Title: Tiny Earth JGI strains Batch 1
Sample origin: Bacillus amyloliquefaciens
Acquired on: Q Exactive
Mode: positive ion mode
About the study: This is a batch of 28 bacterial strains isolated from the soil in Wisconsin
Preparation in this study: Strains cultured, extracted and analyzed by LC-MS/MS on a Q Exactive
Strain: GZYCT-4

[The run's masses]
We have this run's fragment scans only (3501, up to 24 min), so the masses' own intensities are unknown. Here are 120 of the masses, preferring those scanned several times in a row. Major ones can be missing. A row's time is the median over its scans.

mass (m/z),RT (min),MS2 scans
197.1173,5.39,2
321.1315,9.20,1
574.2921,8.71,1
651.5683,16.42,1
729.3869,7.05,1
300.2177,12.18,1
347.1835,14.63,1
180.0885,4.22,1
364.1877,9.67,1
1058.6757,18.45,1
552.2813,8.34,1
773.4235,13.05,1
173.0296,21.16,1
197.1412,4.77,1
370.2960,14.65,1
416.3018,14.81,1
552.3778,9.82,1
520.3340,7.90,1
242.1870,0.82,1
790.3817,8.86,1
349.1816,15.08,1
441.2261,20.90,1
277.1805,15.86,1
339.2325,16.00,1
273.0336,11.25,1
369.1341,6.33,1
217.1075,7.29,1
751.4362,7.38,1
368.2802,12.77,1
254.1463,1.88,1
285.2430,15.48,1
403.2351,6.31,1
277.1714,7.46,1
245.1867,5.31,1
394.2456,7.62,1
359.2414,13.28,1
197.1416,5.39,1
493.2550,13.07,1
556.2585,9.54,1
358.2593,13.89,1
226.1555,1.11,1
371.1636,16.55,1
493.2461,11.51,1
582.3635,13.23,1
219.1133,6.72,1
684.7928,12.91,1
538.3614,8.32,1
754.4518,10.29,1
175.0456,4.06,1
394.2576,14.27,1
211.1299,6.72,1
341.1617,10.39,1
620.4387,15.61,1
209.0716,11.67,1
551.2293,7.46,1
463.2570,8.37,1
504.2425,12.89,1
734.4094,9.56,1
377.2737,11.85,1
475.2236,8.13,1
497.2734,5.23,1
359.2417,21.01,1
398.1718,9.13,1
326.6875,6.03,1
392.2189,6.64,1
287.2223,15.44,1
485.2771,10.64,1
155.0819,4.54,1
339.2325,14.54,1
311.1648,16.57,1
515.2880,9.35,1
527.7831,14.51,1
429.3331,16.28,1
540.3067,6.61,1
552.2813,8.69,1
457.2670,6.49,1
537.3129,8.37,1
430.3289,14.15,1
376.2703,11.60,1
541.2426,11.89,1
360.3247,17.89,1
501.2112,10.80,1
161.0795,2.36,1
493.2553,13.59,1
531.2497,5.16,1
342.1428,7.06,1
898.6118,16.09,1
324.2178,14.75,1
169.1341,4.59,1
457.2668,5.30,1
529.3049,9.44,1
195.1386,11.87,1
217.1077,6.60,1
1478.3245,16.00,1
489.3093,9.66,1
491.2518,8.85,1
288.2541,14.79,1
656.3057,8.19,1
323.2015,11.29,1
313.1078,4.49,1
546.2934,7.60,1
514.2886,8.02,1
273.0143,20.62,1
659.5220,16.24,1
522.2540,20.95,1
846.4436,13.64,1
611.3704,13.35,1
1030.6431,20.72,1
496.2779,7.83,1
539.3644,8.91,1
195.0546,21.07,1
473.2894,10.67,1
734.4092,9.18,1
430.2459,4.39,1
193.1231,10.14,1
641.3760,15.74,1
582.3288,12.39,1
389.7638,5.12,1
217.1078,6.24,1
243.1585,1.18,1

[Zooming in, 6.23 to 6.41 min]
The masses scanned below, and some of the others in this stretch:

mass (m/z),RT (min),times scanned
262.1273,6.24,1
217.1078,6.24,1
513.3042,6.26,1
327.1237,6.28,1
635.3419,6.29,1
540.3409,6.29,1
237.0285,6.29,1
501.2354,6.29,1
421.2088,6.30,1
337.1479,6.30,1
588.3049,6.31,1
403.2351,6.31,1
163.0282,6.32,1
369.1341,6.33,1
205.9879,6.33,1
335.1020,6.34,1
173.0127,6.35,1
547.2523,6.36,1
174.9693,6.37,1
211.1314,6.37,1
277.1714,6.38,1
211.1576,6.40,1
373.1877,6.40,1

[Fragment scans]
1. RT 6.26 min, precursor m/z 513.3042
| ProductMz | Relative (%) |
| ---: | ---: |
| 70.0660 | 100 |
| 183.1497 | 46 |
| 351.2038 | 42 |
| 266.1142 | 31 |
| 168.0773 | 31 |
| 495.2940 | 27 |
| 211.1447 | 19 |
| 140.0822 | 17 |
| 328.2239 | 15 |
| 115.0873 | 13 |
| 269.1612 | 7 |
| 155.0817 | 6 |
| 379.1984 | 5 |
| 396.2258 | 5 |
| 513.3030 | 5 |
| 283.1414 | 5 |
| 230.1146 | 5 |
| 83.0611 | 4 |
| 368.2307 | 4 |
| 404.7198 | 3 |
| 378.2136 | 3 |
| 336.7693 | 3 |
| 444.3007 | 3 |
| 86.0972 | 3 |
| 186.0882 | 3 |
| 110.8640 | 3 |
C23H41N6O7+; most likely C23H40N6O7 as [M+H]+. No structure assigned. (p = 0.99).
Peaks:
- m/z 70.0660 C4H8N+
- m/z 83.0611 C4H7N2+
- m/z 115.0873 C5H11N2O+
- m/z 140.0822 C6H10N3O+
- m/z 155.0817 C7H11N2O2+
- m/z 168.0773 C7H10N3O2+
- m/z 183.1497 C10H19N2O+
- m/z 211.1447 C11H19N2O2+
- m/z 230.1146 C9H16N3O4+
- m/z 266.1142 C12H16N3O4+
- m/z 283.1414 C12H19N4O4+
- m/z 328.2239 C16H30N3O4+
- m/z 351.2038 C17H27N4O4+
- m/z 379.1984 C18H27N4O5+
- m/z 396.2258 C18H30N5O5+
- m/z 495.2940 C23H39N6O6+ (H2O lost)
- m/z 513.3030 precursor

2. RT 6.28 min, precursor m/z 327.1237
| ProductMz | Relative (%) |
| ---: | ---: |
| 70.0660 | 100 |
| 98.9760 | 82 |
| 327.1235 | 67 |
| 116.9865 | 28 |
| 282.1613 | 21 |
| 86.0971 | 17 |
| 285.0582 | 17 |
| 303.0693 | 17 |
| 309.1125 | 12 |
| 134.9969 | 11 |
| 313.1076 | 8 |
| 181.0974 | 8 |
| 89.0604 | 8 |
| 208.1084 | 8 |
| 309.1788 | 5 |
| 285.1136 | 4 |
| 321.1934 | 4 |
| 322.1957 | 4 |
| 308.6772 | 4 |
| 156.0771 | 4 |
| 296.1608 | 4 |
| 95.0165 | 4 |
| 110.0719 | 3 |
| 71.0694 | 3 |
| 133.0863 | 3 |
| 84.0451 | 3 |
Mass differences fit H2O to 309.1125. By mass alone: 89.0604 C4H9O2+, 86.0971 C5H12N+.

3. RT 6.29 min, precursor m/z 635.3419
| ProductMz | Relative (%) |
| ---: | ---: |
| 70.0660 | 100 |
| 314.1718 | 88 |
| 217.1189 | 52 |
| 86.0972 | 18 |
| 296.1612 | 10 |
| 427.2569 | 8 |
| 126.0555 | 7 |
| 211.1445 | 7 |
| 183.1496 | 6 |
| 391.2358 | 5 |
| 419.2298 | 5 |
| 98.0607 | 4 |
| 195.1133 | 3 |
C30H47N6O9+; most likely C30H46N6O9 as [M+H]+. No structure assigned. (p = 0.79).
Chance of each structure for C30H46N6O9 [M+H]+:
- CC(C)CC(NC(=O)C1CCCN1C(=O)C1CCC(=O)N1)C(=O)N1CCCC1C(=O)N1CCCC1C(=O)NC(C(=O)O)C(C)O (in silico) 12%
- other 88%
Peaks:
- m/z 70.0660 C4H8N+
- m/z 86.0972 C5H12N+
- m/z 126.0555 C6H8NO2+
- m/z 183.1496 C10H19N2O+
- m/z 211.1445 C11H19N2O2+
- m/z 217.1189 C9H17N2O4+
- m/z 296.1612 C14H22N3O4+
- m/z 314.1718 C14H24N3O5+
- m/z 391.2358 C20H31N4O4+
- m/z 427.2569 C20H35N4O6+

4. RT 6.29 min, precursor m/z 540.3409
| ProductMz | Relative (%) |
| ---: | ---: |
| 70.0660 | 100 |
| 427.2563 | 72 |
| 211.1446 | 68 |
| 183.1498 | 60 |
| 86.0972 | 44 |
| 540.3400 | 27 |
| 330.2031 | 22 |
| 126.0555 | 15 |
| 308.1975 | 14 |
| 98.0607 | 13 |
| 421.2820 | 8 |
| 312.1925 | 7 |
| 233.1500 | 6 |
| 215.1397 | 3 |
Tentatively CCC(C)C(N)C(=O)N1CCCC1C(=O)N1CCCC1C(=O)NC(CC(C)C)C(=O)NC(C(=O)O)C(C)O or a related isomer (C26H45N5O7, [M+H]+). (p = 0.52).
Chance of each structure for C26H45N5O7 [M+H]+:
- CCC(C)C(N)C(=O)N1CCCC1C(=O)N1CCCC1C(=O)NC(CC(C)C)C(=O)NC(C(=O)O)C(C)O 28%
- CCC(C)C(N)C(=O)N1CCCC1C(=O)N1CCCC1C(=O)NC(C(=O)NC(C(=O)O)C(C)O)C(C)CC (in silico) 3%
- CC(C)CC(N)C(=O)N1CCCC1C(=O)N1CCCC1C(=O)NC(CC(C)C)C(=O)NC(C(=O)O)C(C)O (in silico) 3%
- other 66%
Peaks:
- m/z 70.0660 C4H8N+
- m/z 86.0972 C5H12N+
- m/z 98.0607 C5H8NO+
- m/z 126.0555 C6H8NO2+
- m/z 183.1498 C10H19N2O+
- m/z 211.1446 C11H19N2O2+
- m/z 233.1500 C10H21N2O4+
- m/z 308.1975 C16H26N3O3+
- m/z 312.1925 C15H26N3O4+
- m/z 330.2031 C15H28N3O5+
- m/z 421.2820 C22H37N4O4+
- m/z 427.2563 C20H35N4O6+
- m/z 540.3400 precursor

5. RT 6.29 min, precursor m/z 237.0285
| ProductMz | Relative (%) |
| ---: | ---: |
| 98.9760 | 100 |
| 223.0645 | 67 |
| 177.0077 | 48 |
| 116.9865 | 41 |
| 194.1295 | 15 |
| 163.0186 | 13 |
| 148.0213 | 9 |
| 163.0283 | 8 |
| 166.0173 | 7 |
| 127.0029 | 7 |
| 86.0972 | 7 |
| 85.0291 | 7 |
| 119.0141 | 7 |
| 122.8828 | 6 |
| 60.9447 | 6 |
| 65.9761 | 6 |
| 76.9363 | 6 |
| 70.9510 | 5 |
Likely siloxane background ion. This scan alone may not settle the call. (p = 0.93)

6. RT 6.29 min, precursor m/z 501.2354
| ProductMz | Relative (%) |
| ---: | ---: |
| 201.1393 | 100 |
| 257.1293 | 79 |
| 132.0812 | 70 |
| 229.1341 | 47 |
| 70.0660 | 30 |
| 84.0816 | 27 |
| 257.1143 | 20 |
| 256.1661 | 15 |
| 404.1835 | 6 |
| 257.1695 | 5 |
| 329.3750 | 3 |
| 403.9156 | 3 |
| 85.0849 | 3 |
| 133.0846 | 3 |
Ion formula probably C25H33N4O7+. (p = 0.66).
Peaks:
- m/z 70.0660 C4H8N+
- m/z 84.0816 C5H10N+
- m/z 132.0812 C9H10N+
- m/z 201.1393 C13H17N2+
- m/z 229.1341 C14H17N2O+
- m/z 256.1661 C12H22N3O3+
- m/z 257.1143 C11H17N2O5+
- m/z 257.1293 C15H17N2O2+
- m/z 404.1835 C20H26N3O6+ (C5H7NO lost)

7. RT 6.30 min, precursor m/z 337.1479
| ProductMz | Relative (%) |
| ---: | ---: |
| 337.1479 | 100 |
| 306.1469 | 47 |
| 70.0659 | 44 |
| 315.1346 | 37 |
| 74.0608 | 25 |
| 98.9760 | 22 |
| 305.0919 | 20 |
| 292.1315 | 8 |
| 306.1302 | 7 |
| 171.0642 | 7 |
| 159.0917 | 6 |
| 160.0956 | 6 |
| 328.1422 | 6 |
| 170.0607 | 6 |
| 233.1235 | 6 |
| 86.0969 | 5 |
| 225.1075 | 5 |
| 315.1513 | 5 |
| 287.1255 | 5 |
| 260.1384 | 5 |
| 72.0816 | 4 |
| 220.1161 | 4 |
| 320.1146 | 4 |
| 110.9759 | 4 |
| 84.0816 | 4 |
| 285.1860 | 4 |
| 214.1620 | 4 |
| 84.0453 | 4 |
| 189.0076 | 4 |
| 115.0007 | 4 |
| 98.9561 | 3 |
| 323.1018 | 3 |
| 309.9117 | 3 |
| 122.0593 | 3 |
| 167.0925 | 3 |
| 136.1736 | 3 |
By mass alone: 167.0925 C6H15O5+, 86.0969 C5H12N+, 74.0608 C3H8NO+.

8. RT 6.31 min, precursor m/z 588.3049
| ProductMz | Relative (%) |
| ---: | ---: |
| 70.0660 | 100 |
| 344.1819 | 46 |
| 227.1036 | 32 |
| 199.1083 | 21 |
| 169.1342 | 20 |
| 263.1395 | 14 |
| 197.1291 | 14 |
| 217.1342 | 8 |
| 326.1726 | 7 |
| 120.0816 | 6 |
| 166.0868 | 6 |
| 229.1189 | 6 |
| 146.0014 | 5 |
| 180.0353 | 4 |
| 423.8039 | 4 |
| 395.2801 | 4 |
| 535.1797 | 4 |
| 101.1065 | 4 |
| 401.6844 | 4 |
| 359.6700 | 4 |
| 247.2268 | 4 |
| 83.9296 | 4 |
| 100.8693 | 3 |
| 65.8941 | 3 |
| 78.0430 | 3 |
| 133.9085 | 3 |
C29H42N5O8+; most likely C29H41N5O8 as [M+H]+. No structure assigned. (p = 0.89). Class: Polypeptides.
Chance of each structure for C29H41N5O8 [M+H]+:
- CC(C)C(NC(=O)C(CCC(=O)O)NC(=O)C1CCCN1C(=O)C(Cc1ccccc1)NC(=O)C1CCCN1)C(=O)O (in silico) 17%
- CC(C)C(NC(=O)C(CCC(=O)O)NC(=O)C1CCCN1C(=O)C1CCCN1C(=O)C(N)Cc1ccccc1)C(=O)O (in silico) 5%
- other 78%
Peaks:
- m/z 70.0660 C4H8N+
- m/z 120.0816 C8H10N+
- m/z 166.0868 C9H12NO2+
- m/z 169.1342 C9H17N2O+
- m/z 197.1291 C10H17N2O2+
- m/z 199.1083 C9H15N2O3+
- m/z 217.1342 C13H17N2O+
- m/z 227.1036 C10H15N2O4+
- m/z 229.1189 C10H17N2O4+
- m/z 263.1395 C14H19N2O3+
- m/z 326.1726 C15H24N3O5+

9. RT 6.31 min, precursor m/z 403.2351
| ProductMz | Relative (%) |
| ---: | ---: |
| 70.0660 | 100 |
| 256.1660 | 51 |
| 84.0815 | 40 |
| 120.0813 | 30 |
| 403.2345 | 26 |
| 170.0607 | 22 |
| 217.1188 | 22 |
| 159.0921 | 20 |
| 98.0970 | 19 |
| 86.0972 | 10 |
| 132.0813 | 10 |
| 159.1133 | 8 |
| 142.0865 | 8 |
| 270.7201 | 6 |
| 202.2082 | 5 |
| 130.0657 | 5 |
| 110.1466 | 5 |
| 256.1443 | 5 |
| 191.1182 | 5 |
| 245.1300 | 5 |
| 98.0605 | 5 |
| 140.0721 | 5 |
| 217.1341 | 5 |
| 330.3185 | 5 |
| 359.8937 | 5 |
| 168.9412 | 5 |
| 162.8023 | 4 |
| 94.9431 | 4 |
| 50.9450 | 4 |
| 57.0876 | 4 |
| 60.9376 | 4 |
Ion formula C21H31N4O4+; adduct and structure open. (p = 0.93).
Peaks:
- m/z 70.0660 C4H8N+
- m/z 84.0815 C5H10N+
- m/z 86.0972 C5H12N+
- m/z 98.0605 C5H8NO+
- m/z 98.0970 C6H12N+
- m/z 120.0813 C8H10N+
- m/z 130.0657 C9H8N+
- m/z 132.0813 C9H10N+
- m/z 140.0721 C7H10NO2+
- m/z 142.0865 C7H12NO2+
- m/z 159.0921 C10H11N2+
- m/z 159.1133 C7H15N2O2+
- m/z 170.0607 C11H8NO+
- m/z 191.1182 C11H15N2O+
- m/z 217.1188 C9H17N2O4+
- m/z 217.1341 C13H17N2O+
- m/z 245.1300 C14H17N2O2+
- m/z 256.1660 C12H22N3O3+
- m/z 403.2345 precursor

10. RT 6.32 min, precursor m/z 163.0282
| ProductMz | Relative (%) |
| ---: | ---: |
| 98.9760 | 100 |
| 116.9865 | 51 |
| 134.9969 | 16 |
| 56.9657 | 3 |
Likely inorganic or metal-containing ion. (p = 0.80)

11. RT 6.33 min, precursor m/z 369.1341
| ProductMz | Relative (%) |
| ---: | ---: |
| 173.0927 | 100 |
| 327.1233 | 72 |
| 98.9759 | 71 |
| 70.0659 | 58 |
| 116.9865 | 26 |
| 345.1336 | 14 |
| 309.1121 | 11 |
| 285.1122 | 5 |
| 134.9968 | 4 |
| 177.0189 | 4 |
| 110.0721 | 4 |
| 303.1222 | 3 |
Mass differences fit C2H2O to 327.1233, C2H4O2 to 309.1121. By mass alone: 173.0927 C7H13N2O3+.

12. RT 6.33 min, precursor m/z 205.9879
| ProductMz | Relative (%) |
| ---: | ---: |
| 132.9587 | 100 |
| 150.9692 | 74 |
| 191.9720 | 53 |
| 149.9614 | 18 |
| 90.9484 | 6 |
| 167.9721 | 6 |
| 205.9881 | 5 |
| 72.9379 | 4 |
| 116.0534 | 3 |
Likely inorganic or metal-containing ion. (p = 0.80)

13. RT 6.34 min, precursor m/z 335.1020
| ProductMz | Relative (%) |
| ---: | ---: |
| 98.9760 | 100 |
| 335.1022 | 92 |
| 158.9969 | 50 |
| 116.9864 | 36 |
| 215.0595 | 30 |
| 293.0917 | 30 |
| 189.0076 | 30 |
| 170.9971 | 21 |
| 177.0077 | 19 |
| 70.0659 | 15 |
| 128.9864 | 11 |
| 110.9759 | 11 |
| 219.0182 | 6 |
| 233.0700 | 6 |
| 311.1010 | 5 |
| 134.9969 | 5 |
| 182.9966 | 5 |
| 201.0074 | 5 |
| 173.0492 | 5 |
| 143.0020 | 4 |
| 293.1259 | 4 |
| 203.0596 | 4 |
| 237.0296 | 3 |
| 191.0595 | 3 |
Reads as calcium adduct ion (CaC12H23O8+). (p = 0.57)

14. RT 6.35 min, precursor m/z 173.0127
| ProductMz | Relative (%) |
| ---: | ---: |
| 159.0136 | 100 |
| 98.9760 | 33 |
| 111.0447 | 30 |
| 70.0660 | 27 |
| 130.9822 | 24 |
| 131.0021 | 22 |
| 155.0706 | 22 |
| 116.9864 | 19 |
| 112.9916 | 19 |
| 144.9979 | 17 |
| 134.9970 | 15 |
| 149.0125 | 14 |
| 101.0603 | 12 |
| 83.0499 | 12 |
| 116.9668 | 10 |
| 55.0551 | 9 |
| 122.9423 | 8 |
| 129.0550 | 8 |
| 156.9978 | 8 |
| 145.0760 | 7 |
Reads as calcium adduct ion (CaC5H9O4+). (p = 0.53)

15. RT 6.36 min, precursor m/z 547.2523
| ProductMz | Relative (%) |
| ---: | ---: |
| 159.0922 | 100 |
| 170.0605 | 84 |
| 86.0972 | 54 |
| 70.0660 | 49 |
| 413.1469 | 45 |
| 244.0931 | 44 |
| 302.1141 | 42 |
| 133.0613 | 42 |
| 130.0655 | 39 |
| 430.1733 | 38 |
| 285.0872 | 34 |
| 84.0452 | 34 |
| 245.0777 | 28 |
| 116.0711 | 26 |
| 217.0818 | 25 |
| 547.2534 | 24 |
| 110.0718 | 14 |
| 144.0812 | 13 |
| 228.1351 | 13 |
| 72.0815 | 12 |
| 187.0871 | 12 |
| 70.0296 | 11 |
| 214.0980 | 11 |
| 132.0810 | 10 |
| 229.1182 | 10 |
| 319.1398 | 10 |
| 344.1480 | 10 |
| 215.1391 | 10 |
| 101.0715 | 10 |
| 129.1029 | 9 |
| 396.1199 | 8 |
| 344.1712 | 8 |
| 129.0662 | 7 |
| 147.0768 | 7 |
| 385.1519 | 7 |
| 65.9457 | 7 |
C25H35N6O8+; most likely C25H34N6O8 as [M+H]+. No structure assigned. (p = 0.92).
Chance of each structure for C25H34N6O8 [M+H]+:
- CC(C)C(NC(=O)C(CCC(N)=O)NC(=O)C(CC(=O)O)NC(=O)C(N)Cc1c[nH]c2ccccc12)C(=O)O (in silico) 22%
- other 78%
Peaks:
- m/z 70.0296 C3H4NO+
- m/z 70.0660 C4H8N+
- m/z 72.0815 C4H10N+
- m/z 84.0452 C4H6NO+
- m/z 86.0972 C5H12N+
- m/z 101.0715 C4H9N2O+
- m/z 110.0718 C5H8N3+
- m/z 116.0711 C5H10NO2+
- m/z 129.0662 C5H9N2O2+
- m/z 129.1029 C6H13N2O+
- m/z 130.0655 C9H8N+
- m/z 132.0810 C9H10N+
- m/z 133.0613 C4H9N2O3+
- m/z 144.0812 C10H10N+
- m/z 147.0768 C5H11N2O3+
- m/z 159.0922 C10H11N2+
- m/z 170.0605 C11H8NO+
- m/z 187.0871 C11H11N2O+
- m/z 214.0980 C12H12N3O+
- m/z 215.1391 C10H19N2O3+
- m/z 228.1351 C10H18N3O3+
- m/z 244.0931 C9H14N3O5+
- m/z 245.0777 C9H13N2O6+
- m/z 285.0872 C15H13N2O4+
- m/z 302.1141 C15H16N3O4+
- m/z 319.1398 C14H23O8+
- m/z 344.1480 C16H24O8+•
- m/z 344.1712 C16H26NO7+
- m/z 385.1519 C19H21N4O5+
- m/z 413.1469 C20H21N4O6+
- m/z 430.1733 C20H24N5O6+
- m/z 547.2534 precursor

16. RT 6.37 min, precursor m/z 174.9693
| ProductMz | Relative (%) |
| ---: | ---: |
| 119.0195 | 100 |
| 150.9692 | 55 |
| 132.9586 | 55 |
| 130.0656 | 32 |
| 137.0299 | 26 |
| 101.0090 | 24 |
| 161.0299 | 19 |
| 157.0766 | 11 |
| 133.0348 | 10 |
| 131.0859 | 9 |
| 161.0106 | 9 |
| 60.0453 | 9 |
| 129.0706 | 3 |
Reads as iron adduct ion (FeC4H7O4+). (p = 0.69)

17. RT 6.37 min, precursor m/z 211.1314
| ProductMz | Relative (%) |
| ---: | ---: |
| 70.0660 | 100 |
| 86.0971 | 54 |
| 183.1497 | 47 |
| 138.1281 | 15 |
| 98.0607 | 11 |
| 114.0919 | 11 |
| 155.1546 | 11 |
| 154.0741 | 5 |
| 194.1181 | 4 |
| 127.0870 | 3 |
By mass alone: 138.1281 C9H16N+, 86.0971 C5H12N+.

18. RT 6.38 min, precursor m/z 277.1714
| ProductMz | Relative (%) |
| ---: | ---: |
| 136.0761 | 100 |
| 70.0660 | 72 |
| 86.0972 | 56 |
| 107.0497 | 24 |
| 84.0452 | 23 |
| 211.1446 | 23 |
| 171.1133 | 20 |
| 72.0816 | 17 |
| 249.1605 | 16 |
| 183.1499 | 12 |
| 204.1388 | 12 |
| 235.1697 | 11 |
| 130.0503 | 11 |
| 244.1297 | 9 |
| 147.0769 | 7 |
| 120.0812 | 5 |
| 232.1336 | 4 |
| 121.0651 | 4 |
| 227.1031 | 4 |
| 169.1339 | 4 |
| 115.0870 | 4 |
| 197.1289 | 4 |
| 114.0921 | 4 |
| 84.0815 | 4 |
By mass alone: 171.1133 C8H15N2O2+, 86.0972 C5H12N+, 84.0452 C4H6NO+.

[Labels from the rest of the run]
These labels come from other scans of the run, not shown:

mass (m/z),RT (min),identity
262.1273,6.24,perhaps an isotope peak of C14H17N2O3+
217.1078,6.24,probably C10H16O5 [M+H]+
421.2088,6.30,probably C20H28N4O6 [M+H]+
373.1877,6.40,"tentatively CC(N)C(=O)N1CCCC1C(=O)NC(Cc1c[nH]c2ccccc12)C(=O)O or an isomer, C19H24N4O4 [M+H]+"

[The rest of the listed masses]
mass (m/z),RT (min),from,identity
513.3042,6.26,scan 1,probably C23H40N6O7 [M+H]+
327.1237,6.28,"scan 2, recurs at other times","unknown (perhaps background, or a peak's tail)"
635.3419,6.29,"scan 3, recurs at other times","probably C30H46N6O9 [M+H]+ (perhaps background, or a peak's tail)"
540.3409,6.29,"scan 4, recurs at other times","tentatively CCC(C)C(N)C(=O)N1CCCC1C(=O)N1CCCC1C(=O)NC(CC(C)C)C(=O)NC(C(=O)O)C(C)O or an isomer, C26H45N5O7 [M+H]+ (perhaps background, or a peak's tail)"
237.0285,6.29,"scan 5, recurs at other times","probably a siloxane background ion (perhaps background, or a peak's tail)"
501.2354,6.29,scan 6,tentatively C25H33N4O7+
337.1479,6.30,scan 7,unknown
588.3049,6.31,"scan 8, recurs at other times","probably C29H41N5O8 [M+H]+ (perhaps background, or a peak's tail)"
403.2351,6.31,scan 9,C21H31N4O4+
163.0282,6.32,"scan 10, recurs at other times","probably an inorganic or metal-containing ion (perhaps background, or a peak's tail)"
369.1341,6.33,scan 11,unknown
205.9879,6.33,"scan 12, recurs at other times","probably an inorganic or metal-containing ion (perhaps background, or a peak's tail)"
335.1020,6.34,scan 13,probably a calcium adduct ion
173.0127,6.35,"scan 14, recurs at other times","probably a calcium adduct ion (perhaps background, or a peak's tail)"
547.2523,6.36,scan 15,probably C25H34N6O8 [M+H]+
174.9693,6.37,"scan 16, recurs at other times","probably an iron adduct ion (perhaps background, or a peak's tail)"
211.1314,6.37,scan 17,unknown
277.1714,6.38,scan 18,unknown
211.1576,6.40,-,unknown